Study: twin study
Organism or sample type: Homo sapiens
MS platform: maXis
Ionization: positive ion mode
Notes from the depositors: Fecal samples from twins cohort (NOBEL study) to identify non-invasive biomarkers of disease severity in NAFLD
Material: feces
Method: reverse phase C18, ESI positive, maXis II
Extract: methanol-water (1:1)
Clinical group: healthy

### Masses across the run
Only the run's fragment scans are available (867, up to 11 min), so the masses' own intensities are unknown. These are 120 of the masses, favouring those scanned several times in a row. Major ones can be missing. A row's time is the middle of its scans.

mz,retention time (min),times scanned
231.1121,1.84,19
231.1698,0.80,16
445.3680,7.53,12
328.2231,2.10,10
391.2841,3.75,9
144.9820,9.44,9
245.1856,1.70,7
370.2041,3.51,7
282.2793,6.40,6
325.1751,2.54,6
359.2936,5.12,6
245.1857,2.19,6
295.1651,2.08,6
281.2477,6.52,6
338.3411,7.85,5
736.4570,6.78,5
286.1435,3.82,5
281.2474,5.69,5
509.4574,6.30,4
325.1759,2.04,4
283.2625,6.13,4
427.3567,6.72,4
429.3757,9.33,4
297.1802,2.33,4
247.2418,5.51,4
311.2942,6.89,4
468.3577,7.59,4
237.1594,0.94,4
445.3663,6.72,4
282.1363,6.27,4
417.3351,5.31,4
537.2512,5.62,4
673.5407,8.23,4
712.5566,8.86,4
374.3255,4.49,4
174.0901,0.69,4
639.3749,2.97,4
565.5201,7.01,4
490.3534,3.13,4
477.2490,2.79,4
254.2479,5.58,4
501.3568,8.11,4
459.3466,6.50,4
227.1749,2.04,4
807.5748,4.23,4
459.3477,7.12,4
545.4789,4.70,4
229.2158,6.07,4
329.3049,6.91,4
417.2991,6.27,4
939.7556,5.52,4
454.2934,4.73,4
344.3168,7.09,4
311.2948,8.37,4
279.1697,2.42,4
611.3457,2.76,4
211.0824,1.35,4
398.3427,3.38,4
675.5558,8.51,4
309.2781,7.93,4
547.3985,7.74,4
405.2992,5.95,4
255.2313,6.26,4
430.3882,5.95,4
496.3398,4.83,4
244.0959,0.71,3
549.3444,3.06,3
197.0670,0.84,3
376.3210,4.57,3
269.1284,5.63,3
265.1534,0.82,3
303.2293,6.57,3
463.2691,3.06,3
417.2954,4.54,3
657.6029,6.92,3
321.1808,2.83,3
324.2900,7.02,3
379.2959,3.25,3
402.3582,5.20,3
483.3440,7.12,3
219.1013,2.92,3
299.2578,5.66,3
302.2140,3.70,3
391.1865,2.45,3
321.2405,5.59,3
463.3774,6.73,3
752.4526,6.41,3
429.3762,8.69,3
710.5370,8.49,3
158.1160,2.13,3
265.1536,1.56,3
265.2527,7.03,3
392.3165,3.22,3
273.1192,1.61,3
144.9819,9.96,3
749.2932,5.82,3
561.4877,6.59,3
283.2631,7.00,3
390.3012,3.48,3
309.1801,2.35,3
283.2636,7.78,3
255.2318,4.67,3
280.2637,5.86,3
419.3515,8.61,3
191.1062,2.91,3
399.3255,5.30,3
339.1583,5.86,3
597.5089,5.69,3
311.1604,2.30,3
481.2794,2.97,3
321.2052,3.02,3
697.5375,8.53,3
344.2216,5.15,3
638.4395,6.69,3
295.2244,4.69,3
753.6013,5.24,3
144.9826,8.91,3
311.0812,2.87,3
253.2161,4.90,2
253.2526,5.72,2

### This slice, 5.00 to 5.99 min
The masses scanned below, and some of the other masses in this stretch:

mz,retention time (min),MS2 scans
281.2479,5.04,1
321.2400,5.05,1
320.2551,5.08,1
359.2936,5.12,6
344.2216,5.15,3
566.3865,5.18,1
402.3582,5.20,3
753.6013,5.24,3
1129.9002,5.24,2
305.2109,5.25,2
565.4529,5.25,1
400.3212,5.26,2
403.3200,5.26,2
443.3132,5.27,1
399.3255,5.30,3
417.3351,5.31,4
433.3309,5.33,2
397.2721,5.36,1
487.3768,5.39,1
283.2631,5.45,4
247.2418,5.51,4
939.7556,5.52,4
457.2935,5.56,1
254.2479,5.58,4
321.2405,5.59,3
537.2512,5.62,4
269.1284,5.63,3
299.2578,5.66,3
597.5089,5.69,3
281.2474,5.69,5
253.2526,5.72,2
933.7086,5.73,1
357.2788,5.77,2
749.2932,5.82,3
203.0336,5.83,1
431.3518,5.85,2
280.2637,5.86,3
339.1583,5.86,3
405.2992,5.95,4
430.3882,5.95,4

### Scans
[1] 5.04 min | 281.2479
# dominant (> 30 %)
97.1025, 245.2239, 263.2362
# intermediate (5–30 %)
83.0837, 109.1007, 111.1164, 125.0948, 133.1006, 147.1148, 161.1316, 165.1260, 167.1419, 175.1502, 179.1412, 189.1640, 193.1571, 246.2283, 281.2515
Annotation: Likely formula C18H32O2 ([M+H]+, ion C18H33O2+). Estimated probability 0.81. Class: Fatty Acyls.
Assigned peaks:
- 263.2362 = C18H31O+ (loss of H2O)
- 245.2239 = C18H29+ (loss of 2 H2O)
- 193.1571 = C13H21O+ (loss of C5H12O)
- 167.1419 = C11H19O+
- 165.1260 = C11H17O+
- 133.1006 = C10H13+
- 125.0948 = C8H13O+
- 111.1164 = C8H15+
- 109.1007 = C8H13+

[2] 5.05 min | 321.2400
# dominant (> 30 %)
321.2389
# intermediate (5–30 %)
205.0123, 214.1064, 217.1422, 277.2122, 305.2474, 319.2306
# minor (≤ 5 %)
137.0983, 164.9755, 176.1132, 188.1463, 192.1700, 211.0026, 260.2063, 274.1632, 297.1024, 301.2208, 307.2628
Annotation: Ion formula probably C18H34NaO3+. A better scan would help confirm this.

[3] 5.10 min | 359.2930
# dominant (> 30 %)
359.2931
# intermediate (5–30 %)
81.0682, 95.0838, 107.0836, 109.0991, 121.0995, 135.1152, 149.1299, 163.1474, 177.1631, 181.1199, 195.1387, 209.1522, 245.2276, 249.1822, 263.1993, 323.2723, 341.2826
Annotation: Ion formula C24H39O2+; adduct and structure open. A better scan would help confirm this.

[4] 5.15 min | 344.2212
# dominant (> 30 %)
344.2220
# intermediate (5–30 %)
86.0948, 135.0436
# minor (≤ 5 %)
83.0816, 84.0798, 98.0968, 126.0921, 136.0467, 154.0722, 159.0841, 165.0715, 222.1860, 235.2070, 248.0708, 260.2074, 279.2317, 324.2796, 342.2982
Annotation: [M+H]+ of C21H29NO3; a weak lead is Piperolein B, O=C(CCCCCCC=Cc1ccc2c(c1)OCO2)N1CCCCC1 or something close to it. A better scan would help confirm this. Estimated probability 0.54.
Possible structures for C21H29NO3 [M+H]+ (probability):
- Piperolein B, O=C(CCCCCCC=Cc1ccc2c(c1)OCO2)N1CCCCC1, p=36%
- O=C(CCCCCCCC=Cc1ccc2c(c1)OCO2)N1CCCC1, p=8%
- not listed, p=56%
Assigned peaks:
- 344.2220 = C21H30NO3+ precursor
- 135.0436 = C8H7O2+
- 98.0968 = C6H12N+
- 84.0798 = C5H10N+

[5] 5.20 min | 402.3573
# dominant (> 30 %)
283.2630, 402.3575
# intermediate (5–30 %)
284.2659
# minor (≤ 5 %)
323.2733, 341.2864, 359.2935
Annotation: [M]+ of C23H48NO4; a weak lead is 2-hexadecanoyloxyethyl-bis(2-hydroxyethyl)-methylazanium, CCCCCCCCCCCCCCCC(=O)OCC[N+](C)(CCO)CCO or something close to it. Estimated probability 0.70.
Assigned peaks:
- 402.3575 = C23H48NO4+ precursor
- 283.2630 = C18H35O2+

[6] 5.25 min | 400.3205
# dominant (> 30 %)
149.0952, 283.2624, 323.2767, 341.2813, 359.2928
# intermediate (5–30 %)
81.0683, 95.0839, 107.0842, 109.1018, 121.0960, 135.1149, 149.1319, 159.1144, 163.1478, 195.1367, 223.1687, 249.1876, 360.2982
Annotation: Ion formula C26H42NO2+; adduct and structure open. A better scan would help confirm this. Estimated probability 0.93.
Assigned peaks:
- 359.2928 = C24H39O2+ (loss of C2H3N)
- 341.2813 = C24H37O+ (loss of C2H5NO)
- 283.2624 = C18H35O2+
- 223.1687 = C14H23O2+
- 195.1367 = C12H19O2+
- 163.1478 = C12H19+
- 149.1319 = C11H17+
- 149.0952 = C10H13O+
- 109.1018 = C8H13+
- 107.0842 = C8H11+

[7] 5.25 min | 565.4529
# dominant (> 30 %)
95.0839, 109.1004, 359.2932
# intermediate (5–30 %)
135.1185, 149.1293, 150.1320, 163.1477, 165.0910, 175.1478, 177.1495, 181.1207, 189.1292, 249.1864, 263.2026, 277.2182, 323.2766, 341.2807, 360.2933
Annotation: Small ions: 163.1477 C12H19+, 109.1004 C8H13+. Formula: undetermined. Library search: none.

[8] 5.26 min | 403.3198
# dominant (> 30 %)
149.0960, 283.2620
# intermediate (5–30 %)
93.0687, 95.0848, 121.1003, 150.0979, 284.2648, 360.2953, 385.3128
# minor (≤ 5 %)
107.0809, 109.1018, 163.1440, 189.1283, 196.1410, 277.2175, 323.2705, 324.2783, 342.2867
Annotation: Likely formula C26H42O3 ([M+H]+, ion C26H43O3+). Estimated probability 0.70.
Possible structures for C26H42O3 [M+H]+ (probability):
- CC(=O)Oc1c(C)c(C)c2c(c1C)CCC(C)(CCCC(C)CCCC(C)C)O2, p=10%
- Cc1cc(C)c2c(c1C)OC(C)(CCCC(C)CCCC(C)CCC(=O)O)CC2 (in silico), p=9%
- Cc1c(C)c2c(c(C)c1CC(=O)O)CCC(C)(CCCC(C)CCCC(C)C)O2, p=3%
- not listed, p=78%
Assigned peaks:
- 283.2620 = C18H35O2+
- 149.0960 = C10H13O+
- 121.1003 = C9H13+
- 109.1018 = C8H13+
- 95.0848 = C7H11+
- 93.0687 = C7H9+

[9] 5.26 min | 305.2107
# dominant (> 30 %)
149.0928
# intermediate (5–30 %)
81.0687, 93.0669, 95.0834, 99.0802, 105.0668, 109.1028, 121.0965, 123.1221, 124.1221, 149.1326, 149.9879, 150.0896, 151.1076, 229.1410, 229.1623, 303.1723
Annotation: Likely formula C19H28O3 ([M+H]+, ion C19H29O3+). Much of the strong signal is not assigned to this ion.

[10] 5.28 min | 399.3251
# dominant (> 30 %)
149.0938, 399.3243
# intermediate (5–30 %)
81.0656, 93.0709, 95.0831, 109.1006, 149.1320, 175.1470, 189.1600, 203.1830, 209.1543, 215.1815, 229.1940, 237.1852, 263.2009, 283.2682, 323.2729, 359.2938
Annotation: Ion formula probably C27H43O2+.

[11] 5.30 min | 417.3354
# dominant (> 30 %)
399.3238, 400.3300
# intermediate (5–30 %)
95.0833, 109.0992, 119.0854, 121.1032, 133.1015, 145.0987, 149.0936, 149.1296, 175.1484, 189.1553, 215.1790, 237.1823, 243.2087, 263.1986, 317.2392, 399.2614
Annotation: Ion formula C27H45O3+; adduct and structure open. Estimated probability 1.00. Class: Steroids and steroid derivatives.
Possible structures for C27H44O3 [M+H]+ (probability):
- 3-hydroxy-5-cholestenoic acid, CC(CCCC(C)C1CCC2C3CC=C4CC(O)CCC4(C)C3CCC12C)C(=O)O, p=7%
- Secalciferol, C=C1CCC(O)CC1=CC=C1CCCC2(C)C1CCC2C(C)CCC(O)C(C)(C)O, p=7%
- Tacalcitol, C=C1C(=CC=C2CCCC3(C)C2CCC3C(C)CCC(O)C(C)C)CC(O)CC1O, p=6%
- not listed, p=80%
Assigned peaks:
- 399.3238 = C27H43O2+ (loss of H2O)
- 263.1986 = C17H27O2+
- 243.2087 = C18H27+
- 215.1790 = C16H23+
- 175.1484 = C13H19+
- 133.1015 = C10H13+
- 119.0854 = C9H11+

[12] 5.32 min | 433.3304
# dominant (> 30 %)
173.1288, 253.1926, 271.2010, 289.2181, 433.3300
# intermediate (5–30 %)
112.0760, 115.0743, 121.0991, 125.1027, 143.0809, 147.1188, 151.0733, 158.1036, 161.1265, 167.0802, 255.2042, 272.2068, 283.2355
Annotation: Ion formula probably C27H45O4+. Much of the strong signal is not assigned to this ion.

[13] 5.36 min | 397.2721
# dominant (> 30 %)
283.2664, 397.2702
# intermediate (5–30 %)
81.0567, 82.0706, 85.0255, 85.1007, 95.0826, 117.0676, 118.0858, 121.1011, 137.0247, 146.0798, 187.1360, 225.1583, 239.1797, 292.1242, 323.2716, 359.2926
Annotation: Ion formula probably C24H38NaO3+. Another ion of the same compound would help confirm this.

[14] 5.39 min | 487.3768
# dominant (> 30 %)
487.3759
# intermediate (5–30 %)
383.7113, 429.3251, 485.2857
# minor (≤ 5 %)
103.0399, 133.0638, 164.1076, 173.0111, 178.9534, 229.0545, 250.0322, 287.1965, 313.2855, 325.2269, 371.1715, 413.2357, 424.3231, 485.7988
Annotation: Ion formula probably C31H51O4+.

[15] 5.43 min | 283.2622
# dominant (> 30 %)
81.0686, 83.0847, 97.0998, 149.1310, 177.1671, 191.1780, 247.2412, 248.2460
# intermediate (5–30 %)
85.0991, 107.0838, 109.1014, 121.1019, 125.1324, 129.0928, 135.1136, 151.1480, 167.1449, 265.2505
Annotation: Tentatively the lipid FA 18:1 (C18H34O2, [M+H]+). A better scan would help confirm this. Estimated probability 0.53.
Assigned peaks:
- 265.2505 = C18H33O+ (loss of H2O)
- 247.2412 = C18H31+ (loss of 2 H2O)
- 151.1480 = C11H19+
- 149.1310 = C11H17+
- 125.1324 = C9H17+
- 109.1014 = C8H13+
- 97.0998 = C7H13+
- 83.0847 = C6H11+
- 81.0686 = C6H9+

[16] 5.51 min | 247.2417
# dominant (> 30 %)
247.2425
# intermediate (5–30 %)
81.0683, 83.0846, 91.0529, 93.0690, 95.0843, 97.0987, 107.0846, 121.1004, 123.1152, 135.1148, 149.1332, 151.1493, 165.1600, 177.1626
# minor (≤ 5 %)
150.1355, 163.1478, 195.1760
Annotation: Comes out with scan 15, and the two masses fit one molecule, C18H34O2, as [M+H]+ there and [M+H-2H2O]+ here. So this ion is probably C18H31+.

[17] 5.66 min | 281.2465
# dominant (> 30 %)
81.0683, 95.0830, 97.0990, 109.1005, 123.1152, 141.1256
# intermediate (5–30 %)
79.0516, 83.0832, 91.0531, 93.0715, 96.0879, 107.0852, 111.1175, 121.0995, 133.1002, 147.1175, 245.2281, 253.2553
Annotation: Ion formula C18H33O2+; adduct and structure open. A better scan would help confirm this. Much of the strong signal is not assigned to this ion.

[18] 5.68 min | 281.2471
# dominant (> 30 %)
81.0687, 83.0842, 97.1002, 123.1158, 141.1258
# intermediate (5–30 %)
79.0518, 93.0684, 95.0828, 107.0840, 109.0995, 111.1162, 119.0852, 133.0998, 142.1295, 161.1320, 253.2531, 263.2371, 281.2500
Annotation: Ion formula C18H33O2+; adduct and structure open. Estimated probability 1.00.
Assigned peaks:
- 263.2371 = C18H31O+ (loss of H2O)
- 253.2531 = C17H33O+ (loss of CO)
- 141.1258 = C9H17O+
- 133.0998 = C10H13+
- 123.1158 = C9H15+
- 119.0852 = C9H11+
- 111.1162 = C8H15+
- 97.1002 = C7H13+
- 81.0687 = C6H9+

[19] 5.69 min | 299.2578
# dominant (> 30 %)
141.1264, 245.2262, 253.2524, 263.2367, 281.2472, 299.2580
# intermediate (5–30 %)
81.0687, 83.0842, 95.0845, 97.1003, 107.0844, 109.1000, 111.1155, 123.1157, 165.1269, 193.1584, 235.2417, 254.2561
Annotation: Ion formula C18H35O3+; adduct and structure open. Estimated probability 1.00. Class: Fatty Acyls.
Assigned peaks:
- 299.2580 = C18H35O3+ precursor
- 281.2472 = C18H33O2+ (loss of H2O)
- 263.2367 = C18H31O+ (loss of 2 H2O)
- 253.2524 = C17H33O+ (loss of CH2O2)
- 245.2262 = C18H29+ (loss of 3 H2O)
- 235.2417 = C17H31+ (loss of CH2O2 + H2O)
- 141.1264 = C9H17O+
- 123.1157 = C9H15+
- 111.1155 = C8H15+
- 109.1000 = C8H13+
- 107.0844 = C8H11+
- 97.1003 = C7H13+
- 95.0845 = C7H11+
- 83.0842 = C6H11+
- 81.0687 = C6H9+

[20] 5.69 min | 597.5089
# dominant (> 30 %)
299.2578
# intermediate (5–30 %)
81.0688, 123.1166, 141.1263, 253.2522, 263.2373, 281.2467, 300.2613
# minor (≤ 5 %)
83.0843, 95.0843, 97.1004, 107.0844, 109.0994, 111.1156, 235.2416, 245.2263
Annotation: Ion formula C36H69O6+; adduct and structure open. Estimated probability 1.00.
Assigned peaks:
- 299.2578 = C18H35O3+
- 281.2467 = C18H33O2+
- 263.2373 = C18H31O+
- 253.2522 = C17H33O+
- 141.1263 = C9H17O+
- 123.1166 = C9H15+
- 97.1004 = C7H13+
- 95.0843 = C7H11+
- 83.0843 = C6H11+
- 81.0688 = C6H9+

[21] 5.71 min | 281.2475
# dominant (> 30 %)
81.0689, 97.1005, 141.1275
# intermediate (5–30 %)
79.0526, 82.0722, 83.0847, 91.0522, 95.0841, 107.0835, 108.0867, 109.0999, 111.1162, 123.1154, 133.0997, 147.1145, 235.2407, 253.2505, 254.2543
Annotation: Ion formula C18H33O2+; adduct and structure open. Estimated probability 1.00.
Assigned peaks:
- 253.2505 = C17H33O+ (loss of CO)
- 235.2407 = C17H31+ (loss of CH2O2)
- 141.1275 = C9H17O+
- 133.0997 = C10H13+
- 123.1154 = C9H15+
- 111.1162 = C8H15+
- 109.0999 = C8H13+
- 97.1005 = C7H13+
- 83.0847 = C6H11+
- 81.0689 = C6H9+

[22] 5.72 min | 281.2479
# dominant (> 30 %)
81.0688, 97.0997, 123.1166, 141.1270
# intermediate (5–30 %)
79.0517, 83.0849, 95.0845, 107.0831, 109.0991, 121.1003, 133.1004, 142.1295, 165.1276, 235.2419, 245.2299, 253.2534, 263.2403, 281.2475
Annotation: Ion formula C18H33O2+; adduct and structure open. Estimated probability 1.00.
Assigned peaks:
- 281.2475 = C18H33O2+ precursor
- 235.2419 = C17H31+ (loss of CH2O2)
- 165.1276 = C11H17O+
- 141.1270 = C9H17O+
- 133.1004 = C10H13+
- 123.1166 = C9H15+
- 121.1003 = C9H13+
- 95.0845 = C7H11+
- 83.0849 = C6H11+
- 81.0688 = C6H9+

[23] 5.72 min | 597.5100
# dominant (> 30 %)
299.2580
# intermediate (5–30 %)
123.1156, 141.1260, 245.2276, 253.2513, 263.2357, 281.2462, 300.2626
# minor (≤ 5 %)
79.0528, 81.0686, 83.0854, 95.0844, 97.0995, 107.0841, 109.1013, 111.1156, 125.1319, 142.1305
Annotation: Ion formula C36H69O6+; adduct and structure open. Estimated probability 1.00. Class: Fatty Acyls.
Assigned peaks:
- 299.2580 = C18H35O3+
- 281.2462 = C18H33O2+
- 263.2357 = C18H31O+
- 253.2513 = C17H33O+
- 141.1260 = C9H17O+
- 123.1156 = C9H15+
- 95.0844 = C7H11+
- 81.0686 = C6H9+

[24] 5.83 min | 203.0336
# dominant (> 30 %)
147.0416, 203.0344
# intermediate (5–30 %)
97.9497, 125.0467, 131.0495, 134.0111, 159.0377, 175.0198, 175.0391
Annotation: Likely formula C11H6O4 ([M+H]+, ion C11H7O4+).

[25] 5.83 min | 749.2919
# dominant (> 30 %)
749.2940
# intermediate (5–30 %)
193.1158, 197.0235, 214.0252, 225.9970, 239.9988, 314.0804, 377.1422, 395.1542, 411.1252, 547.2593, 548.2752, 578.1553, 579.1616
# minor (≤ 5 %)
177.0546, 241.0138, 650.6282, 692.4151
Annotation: Likely formula C42H46O11 ([M+Na]+, ion C42H46NaO11+). Estimated probability 0.73. Class: Coumarins and derivatives.
Possible structures for C42H46O11 [M+Na]+ (probability):
- Paradisin A, CC(=CCOc1c2ccoc2cc2oc(=O)ccc12)CCC(OC(C)(C)C(O)CCC(C)=CCOc1c2ccoc2cc2oc(=O)ccc12)C(C)(C)O, p=38%
- CC(=CCOc1c2c(cc3occc13)OC1(C=C2)OC(CCC(C)=CCOc2c3ccoc3cc3oc(=O)ccc23)C(C)(C)O1)CCC(O)C(C)(C)O, p=24%
- not listed, p=38%
Assigned peaks:
- 749.2940 = C42H46NaO11+ precursor
- 578.1553 = C32H27NaO9+•
- 395.1542 = C16H27O11+
- 177.0546 = C10H9O3+

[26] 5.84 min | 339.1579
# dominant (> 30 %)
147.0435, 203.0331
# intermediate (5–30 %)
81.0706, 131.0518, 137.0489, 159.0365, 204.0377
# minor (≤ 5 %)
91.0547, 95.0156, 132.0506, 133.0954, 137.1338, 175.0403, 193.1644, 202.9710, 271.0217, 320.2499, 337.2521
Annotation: [M+H]+ of C21H22O4; a weak lead is Bergamottin, CC(C)=CCCC(C)=CCOc1c2ccoc2cc2oc(=O)ccc12 or something close to it. A better scan would help confirm this. Estimated probability 0.56.
Possible structures for C21H22O4 [M+H]+ (probability):
- Bergamottin, CC(C)=CCCC(C)=CCOc1c2ccoc2cc2oc(=O)ccc12, p=26%
- C=CC(C)(CCC=C(C)C)Oc1c2ccoc2cc2oc(=O)ccc12, p=14%
- CC(C)=CCCC(C)=CCOc1cc(=O)oc2cc3occc3cc12, p=11%
- 8-geranyloxypsoralen, CC(C)=CCCC(C)=CCOc1c2occc2cc2ccc(=O)oc12, p=8%
- 4-(2,7-dimethylocta-2,6-dienoxy)furo[3,2-g]chromen-7-one, CC(C)=CCCC=C(C)COc1c2ccoc2cc2oc(=O)ccc12, p=4%
- not listed, p=37%
Assigned peaks:
- 203.0331 = C11H7O4+
- 147.0435 = C9H7O2+
- 91.0547 = C7H7+
- 81.0706 = C6H9+

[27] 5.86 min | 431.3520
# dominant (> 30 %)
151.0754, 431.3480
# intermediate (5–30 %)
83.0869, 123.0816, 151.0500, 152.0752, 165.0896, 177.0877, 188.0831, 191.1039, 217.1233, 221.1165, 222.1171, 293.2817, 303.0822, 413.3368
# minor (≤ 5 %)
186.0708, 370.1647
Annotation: Ion formula C28H47O3+; adduct and structure open. Estimated probability 0.90.
Assigned peaks:
- 431.3480 = C28H47O3+ precursor
- 293.2817 = C20H37O+
- 221.1165 = C13H17O3+
- 165.0896 = C10H13O2+
- 151.0754 = C9H11O2+

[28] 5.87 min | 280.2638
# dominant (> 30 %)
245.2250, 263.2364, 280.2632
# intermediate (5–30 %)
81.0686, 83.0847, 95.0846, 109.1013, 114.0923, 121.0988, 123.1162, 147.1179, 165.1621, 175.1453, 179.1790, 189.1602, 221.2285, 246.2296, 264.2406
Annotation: Ion formula C18H34NO+; adduct and structure open. Estimated probability 0.95.
Assigned peaks:
- 280.2632 = C18H34NO+ precursor
- 263.2364 = C18H31O+ (loss of NH3)
- 245.2250 = C18H29+ (loss of H2O + NH3)
- 179.1790 = C13H23+
- 165.1621 = C12H21+
- 123.1162 = C9H15+
- 109.1013 = C8H13+
- 95.0846 = C7H11+
- 83.0847 = C6H11+
- 81.0686 = C6H9+

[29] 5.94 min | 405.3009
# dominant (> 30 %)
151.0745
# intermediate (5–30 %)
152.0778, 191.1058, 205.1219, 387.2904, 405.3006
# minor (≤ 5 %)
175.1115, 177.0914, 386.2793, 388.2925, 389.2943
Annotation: Ion formula C25H41O4+; adduct and structure open. Estimated probability 1.00. Class: Prenol lipids.
Assigned peaks:
- 405.3006 = C25H41O4+ precursor
- 387.2904 = C25H39O3+ (loss of H2O)
- 205.1219 = C13H17O2+
- 191.1058 = C12H15O2+
- 151.0745 = C9H11O2+

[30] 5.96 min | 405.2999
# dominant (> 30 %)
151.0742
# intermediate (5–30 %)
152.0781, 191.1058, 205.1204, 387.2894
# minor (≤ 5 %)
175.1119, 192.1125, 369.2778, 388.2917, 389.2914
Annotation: Ion formula C25H41O4+; adduct and structure open. Estimated probability 1.00. Class: Prenol lipids.
Assigned peaks:
- 387.2894 = C25H39O3+ (loss of H2O)
- 205.1204 = C13H17O2+
- 191.1058 = C12H15O2+
- 151.0742 = C9H11O2+

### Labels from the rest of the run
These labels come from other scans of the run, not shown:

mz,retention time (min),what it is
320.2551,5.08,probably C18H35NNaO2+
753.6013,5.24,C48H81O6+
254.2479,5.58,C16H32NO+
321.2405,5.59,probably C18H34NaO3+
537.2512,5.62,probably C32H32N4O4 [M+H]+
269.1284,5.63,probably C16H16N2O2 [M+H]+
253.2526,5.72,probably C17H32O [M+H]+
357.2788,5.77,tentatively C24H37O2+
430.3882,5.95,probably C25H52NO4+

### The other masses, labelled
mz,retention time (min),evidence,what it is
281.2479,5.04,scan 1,probably C18H32O2 [M+H]+
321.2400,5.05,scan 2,tentatively C18H34NaO3+
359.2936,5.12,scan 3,probably C24H39O2+
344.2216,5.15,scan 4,"tentatively Piperolein B or an isomer, C21H29NO3 [M+H]+"
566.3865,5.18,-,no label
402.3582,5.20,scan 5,"tentatively 2-hexadecanoyloxyethyl-bis(2-hydroxyethyl)-methylazanium or an isomer, C23H48NO4 [M]+, usually a lab contaminant"
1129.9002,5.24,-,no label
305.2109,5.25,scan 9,probably C19H28O3 [M+H]+ (the spectrum may be mixed)
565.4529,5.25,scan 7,no label
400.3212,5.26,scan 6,probably C26H42NO2+
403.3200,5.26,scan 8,probably C26H42O3 [M+H]+
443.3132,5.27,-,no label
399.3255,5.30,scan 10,tentatively C27H43O2+
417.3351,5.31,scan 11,C27H45O3+
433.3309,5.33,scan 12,tentatively C27H45O4+ (the spectrum may be mixed)
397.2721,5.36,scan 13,tentatively C24H38NaO3+
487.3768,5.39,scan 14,tentatively C31H51O4+
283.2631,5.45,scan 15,"tentatively FA 18:1, C18H34O2 [M+H]+"
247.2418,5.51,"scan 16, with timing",probably [M+H-2H2O]+ of the molecule that gives 283.2631 (tentatively FA 18:1)
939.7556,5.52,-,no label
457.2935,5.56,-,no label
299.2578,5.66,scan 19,C18H35O3+
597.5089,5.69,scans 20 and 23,C36H69O6+
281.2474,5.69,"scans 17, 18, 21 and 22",probably C18H33O2+ (the spectrum may be mixed)
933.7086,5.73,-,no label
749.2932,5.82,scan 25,probably C42H46O11 [M+Na]+
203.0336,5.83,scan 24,probably C11H6O4 [M+H]+
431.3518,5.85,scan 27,C28H47O3+
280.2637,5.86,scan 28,C18H34NO+
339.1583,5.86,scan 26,"tentatively Bergamottin or an isomer, C21H22O4 [M+H]+"
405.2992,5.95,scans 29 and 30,C25H41O4+

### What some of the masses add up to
- At 5.45 min, 2 masses probably come from one molecule, tentatively FA 18:1 (C18H34O2): 283.2631 [M+H]+ and 247.2418 [M+H-2H2O]+.